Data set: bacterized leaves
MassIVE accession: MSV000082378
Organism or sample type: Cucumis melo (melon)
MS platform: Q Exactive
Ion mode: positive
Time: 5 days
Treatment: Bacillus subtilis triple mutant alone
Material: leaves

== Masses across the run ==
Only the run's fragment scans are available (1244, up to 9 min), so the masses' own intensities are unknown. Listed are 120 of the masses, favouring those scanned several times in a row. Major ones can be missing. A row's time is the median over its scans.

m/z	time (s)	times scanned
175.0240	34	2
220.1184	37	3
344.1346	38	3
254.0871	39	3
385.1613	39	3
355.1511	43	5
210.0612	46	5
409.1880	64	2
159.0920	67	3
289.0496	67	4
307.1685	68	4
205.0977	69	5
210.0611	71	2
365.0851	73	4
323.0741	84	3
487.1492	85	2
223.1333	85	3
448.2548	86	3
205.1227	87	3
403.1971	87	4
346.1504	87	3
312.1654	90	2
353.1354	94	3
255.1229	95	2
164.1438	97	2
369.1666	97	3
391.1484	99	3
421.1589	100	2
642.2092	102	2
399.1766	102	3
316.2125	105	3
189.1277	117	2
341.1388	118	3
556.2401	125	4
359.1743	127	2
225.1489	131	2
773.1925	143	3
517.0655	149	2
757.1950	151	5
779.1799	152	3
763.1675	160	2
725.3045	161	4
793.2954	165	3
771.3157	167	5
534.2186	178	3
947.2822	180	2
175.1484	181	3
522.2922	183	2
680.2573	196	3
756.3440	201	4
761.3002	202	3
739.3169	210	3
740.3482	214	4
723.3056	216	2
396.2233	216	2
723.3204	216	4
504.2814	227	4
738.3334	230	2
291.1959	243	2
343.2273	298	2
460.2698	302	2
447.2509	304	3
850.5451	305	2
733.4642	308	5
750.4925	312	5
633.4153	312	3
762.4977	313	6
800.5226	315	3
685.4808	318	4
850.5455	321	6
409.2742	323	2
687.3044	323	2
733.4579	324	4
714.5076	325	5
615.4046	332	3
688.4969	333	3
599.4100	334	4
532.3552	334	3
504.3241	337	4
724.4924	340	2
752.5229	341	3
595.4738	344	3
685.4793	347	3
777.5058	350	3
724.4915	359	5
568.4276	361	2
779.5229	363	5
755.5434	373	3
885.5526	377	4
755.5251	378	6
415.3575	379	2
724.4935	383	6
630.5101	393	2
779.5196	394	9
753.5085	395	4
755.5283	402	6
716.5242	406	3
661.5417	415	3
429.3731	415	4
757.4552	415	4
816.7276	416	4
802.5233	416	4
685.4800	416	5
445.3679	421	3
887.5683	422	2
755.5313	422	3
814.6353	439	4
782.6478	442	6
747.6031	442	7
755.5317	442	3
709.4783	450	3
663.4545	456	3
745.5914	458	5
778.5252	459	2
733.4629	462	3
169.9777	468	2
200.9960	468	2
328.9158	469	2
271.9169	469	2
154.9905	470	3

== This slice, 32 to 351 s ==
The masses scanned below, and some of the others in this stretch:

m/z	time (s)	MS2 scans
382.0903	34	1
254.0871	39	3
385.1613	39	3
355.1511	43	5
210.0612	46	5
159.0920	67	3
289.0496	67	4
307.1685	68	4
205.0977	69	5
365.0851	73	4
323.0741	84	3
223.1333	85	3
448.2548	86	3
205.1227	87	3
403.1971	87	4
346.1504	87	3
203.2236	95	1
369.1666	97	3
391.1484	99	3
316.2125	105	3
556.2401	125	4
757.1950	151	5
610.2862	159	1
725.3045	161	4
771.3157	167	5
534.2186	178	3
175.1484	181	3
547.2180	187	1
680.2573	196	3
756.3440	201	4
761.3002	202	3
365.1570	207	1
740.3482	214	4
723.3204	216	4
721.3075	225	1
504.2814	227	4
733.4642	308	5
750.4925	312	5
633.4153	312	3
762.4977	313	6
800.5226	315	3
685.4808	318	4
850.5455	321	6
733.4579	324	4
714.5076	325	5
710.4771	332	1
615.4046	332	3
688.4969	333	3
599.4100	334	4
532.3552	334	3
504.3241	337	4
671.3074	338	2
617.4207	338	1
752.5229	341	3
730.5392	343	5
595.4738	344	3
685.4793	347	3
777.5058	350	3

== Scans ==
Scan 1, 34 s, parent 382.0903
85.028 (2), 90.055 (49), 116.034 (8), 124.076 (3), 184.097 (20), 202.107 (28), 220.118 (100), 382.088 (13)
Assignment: Likely formula C15H21NO8 ([M+K]+, ion C15H21KNO8+). This ion alone may not settle the call. Estimated probability 0.89.
Peaks:
- 382.088 C15H21KNO8+ (precursor)
- 220.118 C9H18NO5+
- 202.107 C9H16NO4+
- 184.097 C9H14NO3+
- 116.034 C4H6NO3+
- 90.055 C3H8NO2+

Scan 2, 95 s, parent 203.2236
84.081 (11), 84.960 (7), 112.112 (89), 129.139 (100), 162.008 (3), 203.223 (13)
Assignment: Likely formula C10H26N4 ([M+H]+, ion C10H27N4+). Estimated probability 0.99.
Peaks:
- 203.223 C10H27N4+ (precursor)
- 129.139 C7H17N2+
- 84.081 C5H10N+

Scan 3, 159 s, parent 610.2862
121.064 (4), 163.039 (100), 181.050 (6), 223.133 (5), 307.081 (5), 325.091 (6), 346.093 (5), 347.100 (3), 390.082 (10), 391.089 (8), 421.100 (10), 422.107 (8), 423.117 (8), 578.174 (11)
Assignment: Formula candidates: C30H44NO12+, score 0.41. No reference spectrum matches.

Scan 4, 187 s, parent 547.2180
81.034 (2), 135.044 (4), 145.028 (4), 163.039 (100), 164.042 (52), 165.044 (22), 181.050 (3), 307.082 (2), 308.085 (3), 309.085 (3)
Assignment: Tentative composition C28H35O11+. This ion alone may not settle the call. Estimated probability 0.65.
Peaks:
- 163.039 C9H7O3+
- 145.028 C9H5O2+

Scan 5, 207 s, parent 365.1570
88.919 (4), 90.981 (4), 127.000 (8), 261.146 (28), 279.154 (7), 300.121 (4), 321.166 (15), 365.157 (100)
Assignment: Tentative composition C17H26NaO7+. This scan alone may not settle the call. Estimated probability 0.80.
Peaks:
- 365.157 C17H26NaO7+ (precursor)
- 300.121 C14H20O7+•
- 261.146 C14H22NaO3+
- 127.000 C3H4NaO4+

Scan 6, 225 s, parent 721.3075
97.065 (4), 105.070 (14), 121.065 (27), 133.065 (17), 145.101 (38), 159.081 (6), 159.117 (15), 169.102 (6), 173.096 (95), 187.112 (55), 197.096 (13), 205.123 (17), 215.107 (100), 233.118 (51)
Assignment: Formula candidates: C36H49O15+, score 0.76. Top candidate: [M+H]+ of C36H48O15. Assuming C36H49O15+: assigned product ions: 233.118 C14H17O3+, 215.107 C14H15O2+, 205.123 C13H17O2+, 197.096 C14H13O+, 187.112 C13H15O+, 173.096 C12H13O+, 169.102 C13H13+, 159.117 C12H15+, 159.081 C11H11O+, 145.101 C11H13+, 133.065 C9H9O+, 121.065 C8H9O+, 105.070 C8H9+, 97.065 C6H9O+. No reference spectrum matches.

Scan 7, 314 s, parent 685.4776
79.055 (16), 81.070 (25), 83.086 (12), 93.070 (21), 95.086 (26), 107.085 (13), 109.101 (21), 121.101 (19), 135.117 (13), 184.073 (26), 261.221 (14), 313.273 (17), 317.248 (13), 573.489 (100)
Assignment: [M+H]+ of C38H69O8P; a weak lead is CCC=CCC=CCC=CCCCCCCCC(=O)OC(COC(=O)CCCCCCCCCCCCCCC)COP(=O)(O)OC or something close to it. Estimated probability 0.56. Class: Glycerophospholipids.
Peaks:
- 573.489 C37H65O4+
- 317.248 C21H33O2+
- 313.273 C19H37O3+
- 261.221 C18H29O+
- 135.117 C10H15+
- 121.101 C9H13+
- 109.101 C8H13+
- 107.085 C8H11+
- 95.086 C7H11+
- 93.070 C7H9+
- 83.086 C6H11+
- 81.070 C6H9+
- 79.055 C6H7+

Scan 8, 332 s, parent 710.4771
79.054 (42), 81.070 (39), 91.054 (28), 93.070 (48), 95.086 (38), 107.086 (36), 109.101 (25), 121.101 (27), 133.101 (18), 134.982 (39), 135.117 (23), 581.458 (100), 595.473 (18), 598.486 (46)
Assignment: Tentative composition C39H69NO8P+. Estimated probability 0.80.
Peaks:
- 598.486 C38H64NO4+
- 595.473 C35H66NO4P+•
- 581.458 C38H61O4+
- 135.117 C10H15+
- 133.101 C10H13+
- 121.101 C9H13+
- 109.101 C8H13+
- 107.086 C8H11+
- 95.086 C7H11+
- 93.070 C7H9+
- 91.054 C7H7+
- 81.070 C6H9+
- 79.054 C6H7+

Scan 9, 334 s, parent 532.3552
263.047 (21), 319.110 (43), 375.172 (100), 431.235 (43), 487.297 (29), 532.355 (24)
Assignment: Losses from the precursor: C2H7N to 487.297. Formula candidates: C31H51NO4P+, score 0.37. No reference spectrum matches.

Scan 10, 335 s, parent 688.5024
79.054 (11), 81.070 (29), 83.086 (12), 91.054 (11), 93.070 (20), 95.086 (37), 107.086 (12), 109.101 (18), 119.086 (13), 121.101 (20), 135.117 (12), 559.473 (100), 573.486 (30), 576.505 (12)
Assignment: Low-mass fragments fit 135.117 C10H15+, 121.101 C9H13+, 119.086 C9H11+, 109.101 C8H13+, 107.086 C8H11+, 95.086 C7H11+, 93.070 C7H9+, 91.054 C7H7+, 83.086 C6H11+, 81.070 C6H9+, 79.054 C6H7+. No confident formula. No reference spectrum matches.

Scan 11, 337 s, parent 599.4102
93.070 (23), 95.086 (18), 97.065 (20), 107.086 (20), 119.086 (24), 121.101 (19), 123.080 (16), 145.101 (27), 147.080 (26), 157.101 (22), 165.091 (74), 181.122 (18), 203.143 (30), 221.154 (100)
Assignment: Tentative composition C40H55O4+. Estimated probability 0.81.
Peaks:
- 221.154 C14H21O2+
- 203.143 C14H19O+
- 181.122 C11H17O2+
- 165.091 C10H13O2+
- 157.101 C12H13+
- 147.080 C10H11O+
- 145.101 C11H13+
- 123.080 C8H11O+
- 121.101 C9H13+
- 119.086 C9H11+
- 107.086 C8H11+
- 97.065 C6H9O+
- 95.086 C7H11+
- 93.070 C7H9+

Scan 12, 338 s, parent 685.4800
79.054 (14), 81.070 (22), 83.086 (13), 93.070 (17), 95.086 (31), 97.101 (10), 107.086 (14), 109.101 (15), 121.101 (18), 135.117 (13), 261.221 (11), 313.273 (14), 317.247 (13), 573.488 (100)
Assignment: [M+H]+ of C38H69O8P; a weak lead is CCC=CCC=CCC=CCCCCCCCC(=O)OC(COC(=O)CCCCCCCCCCCCCCC)COP(=O)(O)OC or something close to it. Estimated probability 0.56.
Peaks:
- 573.488 C37H65O4+
- 317.247 C21H33O2+
- 313.273 C19H37O3+
- 261.221 C18H29O+
- 135.117 C10H15+
- 121.101 C9H13+
- 109.101 C8H13+
- 107.086 C8H11+
- 97.101 C7H13+
- 95.086 C7H11+
- 93.070 C7H9+
- 83.086 C6H11+
- 81.070 C6H9+
- 79.054 C6H7+

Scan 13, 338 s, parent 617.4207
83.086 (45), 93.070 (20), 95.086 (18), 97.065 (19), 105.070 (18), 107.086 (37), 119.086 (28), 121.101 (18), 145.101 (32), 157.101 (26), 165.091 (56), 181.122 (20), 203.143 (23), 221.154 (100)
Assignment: Likely formula C40H56O5 ([M+H]+, ion C40H57O5+). Estimated probability 0.88.
Peaks:
- 221.154 C14H21O2+
- 203.143 C14H19O+
- 181.122 C11H17O2+
- 165.091 C10H13O2+
- 157.101 C12H13+
- 145.101 C11H13+
- 121.101 C9H13+
- 119.086 C9H11+
- 107.086 C8H11+
- 105.070 C8H9+
- 97.065 C6H9O+
- 95.086 C7H11+
- 93.070 C7H9+
- 83.086 C6H11+

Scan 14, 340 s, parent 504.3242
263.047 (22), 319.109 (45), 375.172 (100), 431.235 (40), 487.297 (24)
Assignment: [M+NH4]+ of C29H43O4P; best candidate, uncertain: CC(C)(C)c1cc2c(c(C(C)(C)C)c1)OP(=O)(O)Oc1c(cc(C(C)(C)C)cc1C(C)(C)C)C2. Estimated probability 0.63.
Peaks:
- 487.297 C29H44O4P+
- 431.235 C25H36O4P+
- 375.172 C21H28O4P+
- 319.109 C17H20O4P+
- 263.047 C13H12O4P+
Candidates for C29H43O4P [M+NH4]+, with the chance of each:
- CC(C)(C)c1cc2c(c(C(C)(C)C)c1)OP(=O)(O)Oc1c(cc(C(C)(C)C)cc1C(C)(C)C)C2: 0.63
- not listed: 0.37

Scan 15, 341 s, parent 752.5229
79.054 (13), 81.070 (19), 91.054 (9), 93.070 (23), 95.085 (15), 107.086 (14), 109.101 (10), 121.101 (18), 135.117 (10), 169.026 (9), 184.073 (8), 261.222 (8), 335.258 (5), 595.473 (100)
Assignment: [M+NH4]+ of C42H71O8P; a weak lead is CCC=CCC=CCC=CCC=CCCCCC(=O)OC(COC(=O)CCCCCCCC=CCC=CCCCCCC)COP(=O)(O)OCC or something close to it. Estimated probability 0.52.
Peaks:
- 335.258 C21H35O3+
- 261.222 C18H29O+
- 184.073 C5H15NO4P+
- 169.026 C4H10O5P+
- 135.117 C10H15+
- 121.101 C9H13+
- 109.101 C8H13+
- 107.086 C8H11+
- 95.085 C7H11+
- 93.070 C7H9+
- 91.054 C7H7+
- 81.070 C6H9+
- 79.054 C6H7+

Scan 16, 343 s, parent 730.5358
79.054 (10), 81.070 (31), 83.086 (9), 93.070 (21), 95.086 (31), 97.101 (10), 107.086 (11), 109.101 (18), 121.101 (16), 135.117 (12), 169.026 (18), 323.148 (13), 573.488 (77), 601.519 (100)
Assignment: Likely formula C40H73O8P ([M+NH4]+, ion C40H77NO8P+). Estimated probability 0.93.
Peaks:
- 601.519 C39H69O4+
- 573.488 C37H65O4+
- 169.026 C4H10O5P+
- 135.117 C10H15+
- 121.101 C9H13+
- 109.101 C8H13+
- 107.086 C8H11+
- 97.101 C7H13+
- 95.086 C7H11+
- 93.070 C7H9+
- 83.086 C6H11+
- 81.070 C6H9+
- 79.054 C6H7+
Candidates for C40H73O8P [M+NH4]+, with the chance of each:
- CCC=CCC=CCC=CCCCCCCCCCC(=O)OC(COC(=O)CCCCCCCCCCCCCCC)COP(=O)(O)OC: 0.10
- CCC=CCC=CCC=CCCCCCCCC(=O)OC(COC(=O)CCCCCCCCCCCCCCC)COP(=O)(O)OCCC (in silico): 0.05
- CCC=CCC=CCC=CCCCCCCCC(=O)OC(COC(=O)CCCCCCCCCCCCCCCCC)COP(=O)(O)OC: 0.04
- not listed: 0.81

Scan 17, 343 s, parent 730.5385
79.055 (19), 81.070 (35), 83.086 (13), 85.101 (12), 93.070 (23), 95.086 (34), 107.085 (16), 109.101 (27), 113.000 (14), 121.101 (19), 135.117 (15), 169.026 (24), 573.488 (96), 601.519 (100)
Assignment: Likely formula C40H73O8P ([M+NH4]+, ion C40H77NO8P+). Estimated probability 0.95. Class: Glycerophospholipids.
Peaks:
- 601.519 C39H69O4+
- 573.488 C37H65O4+
- 169.026 C4H10O5P+
- 135.117 C10H15+
- 121.101 C9H13+
- 113.000 CH6O4P+
- 109.101 C8H13+
- 107.085 C8H11+
- 95.086 C7H11+
- 93.070 C7H9+
- 85.101 C6H13+
- 83.086 C6H11+
- 81.070 C6H9+
- 79.055 C6H7+
Candidates for C40H73O8P [M+NH4]+, with the chance of each:
- CCC=CCC=CCC=CCCCCCCCCCC(=O)OC(COC(=O)CCCCCCCCCCCCCCC)COP(=O)(O)OC: 0.10
- CCC=CCC=CCC=CCCCCCCCC(=O)OC(COC(=O)CCCCCCCCCCCCCCC)COP(=O)(O)OCCC (in silico): 0.05
- CCC=CCC=CCC=CCCCCCCCC(=O)OC(COC(=O)CCCCCCCCCCCCCCCCC)COP(=O)(O)OC: 0.04
- not listed: 0.81

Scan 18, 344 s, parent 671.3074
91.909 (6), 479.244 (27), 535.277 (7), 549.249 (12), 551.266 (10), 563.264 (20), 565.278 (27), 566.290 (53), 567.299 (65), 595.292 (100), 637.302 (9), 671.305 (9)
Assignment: Likely formula C37H42N4O8 ([M+H]+, ion C37H43N4O8+). This scan alone may not settle the call. Estimated probability 0.85.
Peaks:
- 671.305 C37H43N4O8+ (precursor)
- 595.292 C35H39N4O5+
- 567.299 C34H39N4O4+
- 566.290 C36H40NO5+
- 565.278 C33H41O8+

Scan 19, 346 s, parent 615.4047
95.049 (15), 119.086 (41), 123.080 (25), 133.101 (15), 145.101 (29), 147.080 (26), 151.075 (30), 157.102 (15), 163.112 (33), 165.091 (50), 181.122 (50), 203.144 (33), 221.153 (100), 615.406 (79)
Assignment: Formula candidates: C40H55O5+, score 0.74; C33H60O8P+, score 0.14. Top candidate: [M+H]+ of C40H54O5. Assuming C40H55O5+: assigned product ions: 221.153 C14H21O2+, 203.144 C14H19O+, 181.122 C11H17O2+, 165.091 C10H13O2+, 163.112 C11H15O+, 157.102 C12H13+, 151.075 C9H11O2+, 147.080 C10H11O+, 145.101 C11H13+, 133.101 C10H13+, 123.080 C8H11O+, 119.086 C9H11+, 95.049 C6H7O+. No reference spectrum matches.

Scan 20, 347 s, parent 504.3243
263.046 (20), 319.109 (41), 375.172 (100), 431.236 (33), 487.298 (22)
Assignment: [M+NH4]+ of C29H43O4P; best candidate, uncertain: CC(C)(C)c1cc2c(c(C(C)(C)C)c1)OP(=O)(O)Oc1c(cc(C(C)(C)C)cc1C(C)(C)C)C2. Estimated probability 0.63.
Peaks:
- 487.298 C29H44O4P+
- 431.236 C25H36O4P+
- 375.172 C21H28O4P+
- 319.109 C17H20O4P+
- 263.046 C13H12O4P+
Candidates for C29H43O4P [M+NH4]+, with the chance of each:
- CC(C)(C)c1cc2c(c(C(C)(C)C)c1)OP(=O)(O)Oc1c(cc(C(C)(C)C)cc1C(C)(C)C)C2: 0.63
- not listed: 0.37

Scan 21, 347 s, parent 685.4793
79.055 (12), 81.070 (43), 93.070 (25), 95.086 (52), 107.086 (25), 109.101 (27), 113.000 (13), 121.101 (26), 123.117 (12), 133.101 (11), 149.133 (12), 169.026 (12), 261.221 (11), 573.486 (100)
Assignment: [M+H]+ of C38H69O8P; a weak lead is CCC=CCC=CCC=CCCCCCCCC(=O)OC(COC(=O)CCCCCCCCCCCCCCC)COP(=O)(O)OC or something close to it. Estimated probability 0.55. Class: Glycerophospholipids.
Peaks:
- 573.486 C37H65O4+
- 261.221 C18H29O+
- 169.026 C4H10O5P+
- 149.133 C11H17+
- 133.101 C10H13+
- 123.117 C9H15+
- 121.101 C9H13+
- 113.000 CH6O4P+
- 109.101 C8H13+
- 107.086 C8H11+
- 95.086 C7H11+
- 93.070 C7H9+
- 81.070 C6H9+
- 79.055 C6H7+

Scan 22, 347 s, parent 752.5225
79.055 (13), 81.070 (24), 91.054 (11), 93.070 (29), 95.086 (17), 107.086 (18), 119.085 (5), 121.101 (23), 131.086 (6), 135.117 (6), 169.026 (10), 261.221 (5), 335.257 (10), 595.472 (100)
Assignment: [M+NH4]+ of C42H71O8P; a weak lead is CCC=CCC=CCC=CCC=CCCCCC(=O)OC(COC(=O)CCCCCCCC=CCC=CCCCCCC)COP(=O)(O)OCC or something close to it. Estimated probability 0.52.
Peaks:
- 335.257 C21H35O3+
- 261.221 C18H29O+
- 169.026 C4H10O5P+
- 135.117 C10H15+
- 131.086 C10H11+
- 121.101 C9H13+
- 119.085 C9H11+
- 107.086 C8H11+
- 95.086 C7H11+
- 93.070 C7H9+
- 91.054 C7H7+
- 81.070 C6H9+
- 79.055 C6H7+

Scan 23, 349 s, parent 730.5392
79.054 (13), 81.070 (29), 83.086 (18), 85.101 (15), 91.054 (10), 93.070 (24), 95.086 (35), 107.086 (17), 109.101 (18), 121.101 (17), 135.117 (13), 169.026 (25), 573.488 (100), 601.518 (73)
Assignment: Tentative composition C40H77NO8P+. Estimated probability 0.55.
Peaks:
- 601.518 C39H69O4+
- 573.488 C37H65O4+
- 169.026 C4H10O5P+
- 135.117 C10H15+
- 121.101 C9H13+
- 109.101 C8H13+
- 107.086 C8H11+
- 95.086 C7H11+
- 93.070 C7H9+
- 91.054 C7H7+
- 85.101 C6H13+
- 83.086 C6H11+
- 81.070 C6H9+
- 79.054 C6H7+

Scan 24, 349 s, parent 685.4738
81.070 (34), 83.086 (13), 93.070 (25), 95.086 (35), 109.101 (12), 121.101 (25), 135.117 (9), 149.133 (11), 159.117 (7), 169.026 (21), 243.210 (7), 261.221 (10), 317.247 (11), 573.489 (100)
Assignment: Low-mass fragments fit 159.117 C12H15+, 149.133 C11H17+, 135.117 C10H15+, 121.101 C9H13+, 109.101 C8H13+, 95.086 C7H11+, 93.070 C7H9+, 83.086 C6H11+, 81.070 C6H9+. No confident formula. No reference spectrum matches.

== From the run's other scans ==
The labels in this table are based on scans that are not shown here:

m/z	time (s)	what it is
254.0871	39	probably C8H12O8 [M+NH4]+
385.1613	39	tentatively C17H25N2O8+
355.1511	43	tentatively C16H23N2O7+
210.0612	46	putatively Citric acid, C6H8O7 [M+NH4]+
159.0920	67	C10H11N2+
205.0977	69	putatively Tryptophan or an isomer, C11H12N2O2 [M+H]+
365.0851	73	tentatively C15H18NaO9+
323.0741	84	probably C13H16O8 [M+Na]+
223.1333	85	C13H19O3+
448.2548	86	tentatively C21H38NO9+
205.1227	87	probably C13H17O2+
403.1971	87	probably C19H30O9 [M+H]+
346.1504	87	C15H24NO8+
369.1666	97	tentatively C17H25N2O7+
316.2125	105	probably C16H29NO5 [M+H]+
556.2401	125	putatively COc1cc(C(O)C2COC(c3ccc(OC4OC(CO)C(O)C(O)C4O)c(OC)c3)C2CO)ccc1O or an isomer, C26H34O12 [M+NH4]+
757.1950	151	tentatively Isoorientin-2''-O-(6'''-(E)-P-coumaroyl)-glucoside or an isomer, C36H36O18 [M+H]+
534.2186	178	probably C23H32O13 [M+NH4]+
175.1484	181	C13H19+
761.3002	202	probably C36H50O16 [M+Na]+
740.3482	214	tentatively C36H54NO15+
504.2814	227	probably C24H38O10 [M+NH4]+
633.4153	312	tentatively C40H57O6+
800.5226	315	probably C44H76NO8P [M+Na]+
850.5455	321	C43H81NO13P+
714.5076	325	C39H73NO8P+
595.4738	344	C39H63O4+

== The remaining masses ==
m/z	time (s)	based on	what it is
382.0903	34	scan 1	probably C15H21NO8 [M+K]+
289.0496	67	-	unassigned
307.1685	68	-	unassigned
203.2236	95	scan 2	probably C10H26N4 [M+H]+
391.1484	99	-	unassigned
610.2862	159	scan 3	unassigned
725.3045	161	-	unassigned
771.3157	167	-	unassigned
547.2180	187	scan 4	tentatively C28H35O11+
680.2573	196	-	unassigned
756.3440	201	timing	probably [M+NH4]+ of the molecule that gives 761.3002 (C36H50O16)
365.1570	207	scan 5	tentatively C17H26NaO7+
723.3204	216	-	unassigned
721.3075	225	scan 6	unassigned
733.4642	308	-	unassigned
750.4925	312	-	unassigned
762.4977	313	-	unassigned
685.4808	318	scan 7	tentatively CCC=CCC=CCC=CCCCCCCCC(=O)OC(COC(=O)CCCCCCCCCCCCCCC)COP(=O)(O)OC or an isomer, C38H69O8P [M+H]+
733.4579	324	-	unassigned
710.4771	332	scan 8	tentatively C39H69NO8P+
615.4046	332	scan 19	unassigned
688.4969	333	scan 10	unassigned
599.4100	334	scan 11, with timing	probably [M+H-H2O]+ of the molecule that gives 617.4207 (C40H56O5)
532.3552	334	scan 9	unassigned
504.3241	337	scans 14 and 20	tentatively CC(C)(C)c1cc2c(c(C(C)(C)C)c1)OP(=O)(O)Oc1c(cc(C(C)(C)C)cc1C(C)(C)C)C2, C29H43O4P [M+NH4]+, usually a lab contaminant
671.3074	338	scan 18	probably C37H42N4O8 [M+H]+
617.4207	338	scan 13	probably C40H56O5 [M+H]+
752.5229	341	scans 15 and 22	tentatively CCC=CCC=CCC=CCC=CCCCCC(=O)OC(COC(=O)CCCCCCCC=CCC=CCCCCCC)COP(=O)(O)OCC or an isomer, C42H71O8P [M+NH4]+
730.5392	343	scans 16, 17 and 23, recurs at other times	probably C40H73O8P [M+NH4]+ (perhaps background, or a peak's tail)
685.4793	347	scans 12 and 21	tentatively CCC=CCC=CCC=CCCCCCCCC(=O)OC(COC(=O)CCCCCCCCCCCCCCC)COP(=O)(O)OC or an isomer, C38H69O8P [M+H]+
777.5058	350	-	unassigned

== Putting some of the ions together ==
- At 202 s, 2 masses probably come from one molecule, C36H50O16: 761.3002 [M+Na]+ and 756.3440 [M+NH4]+.
- At 338 s, 2 masses probably come from one molecule, C40H56O5: 617.4207 [M+H]+ and 599.4100 [M+H-H2O]+.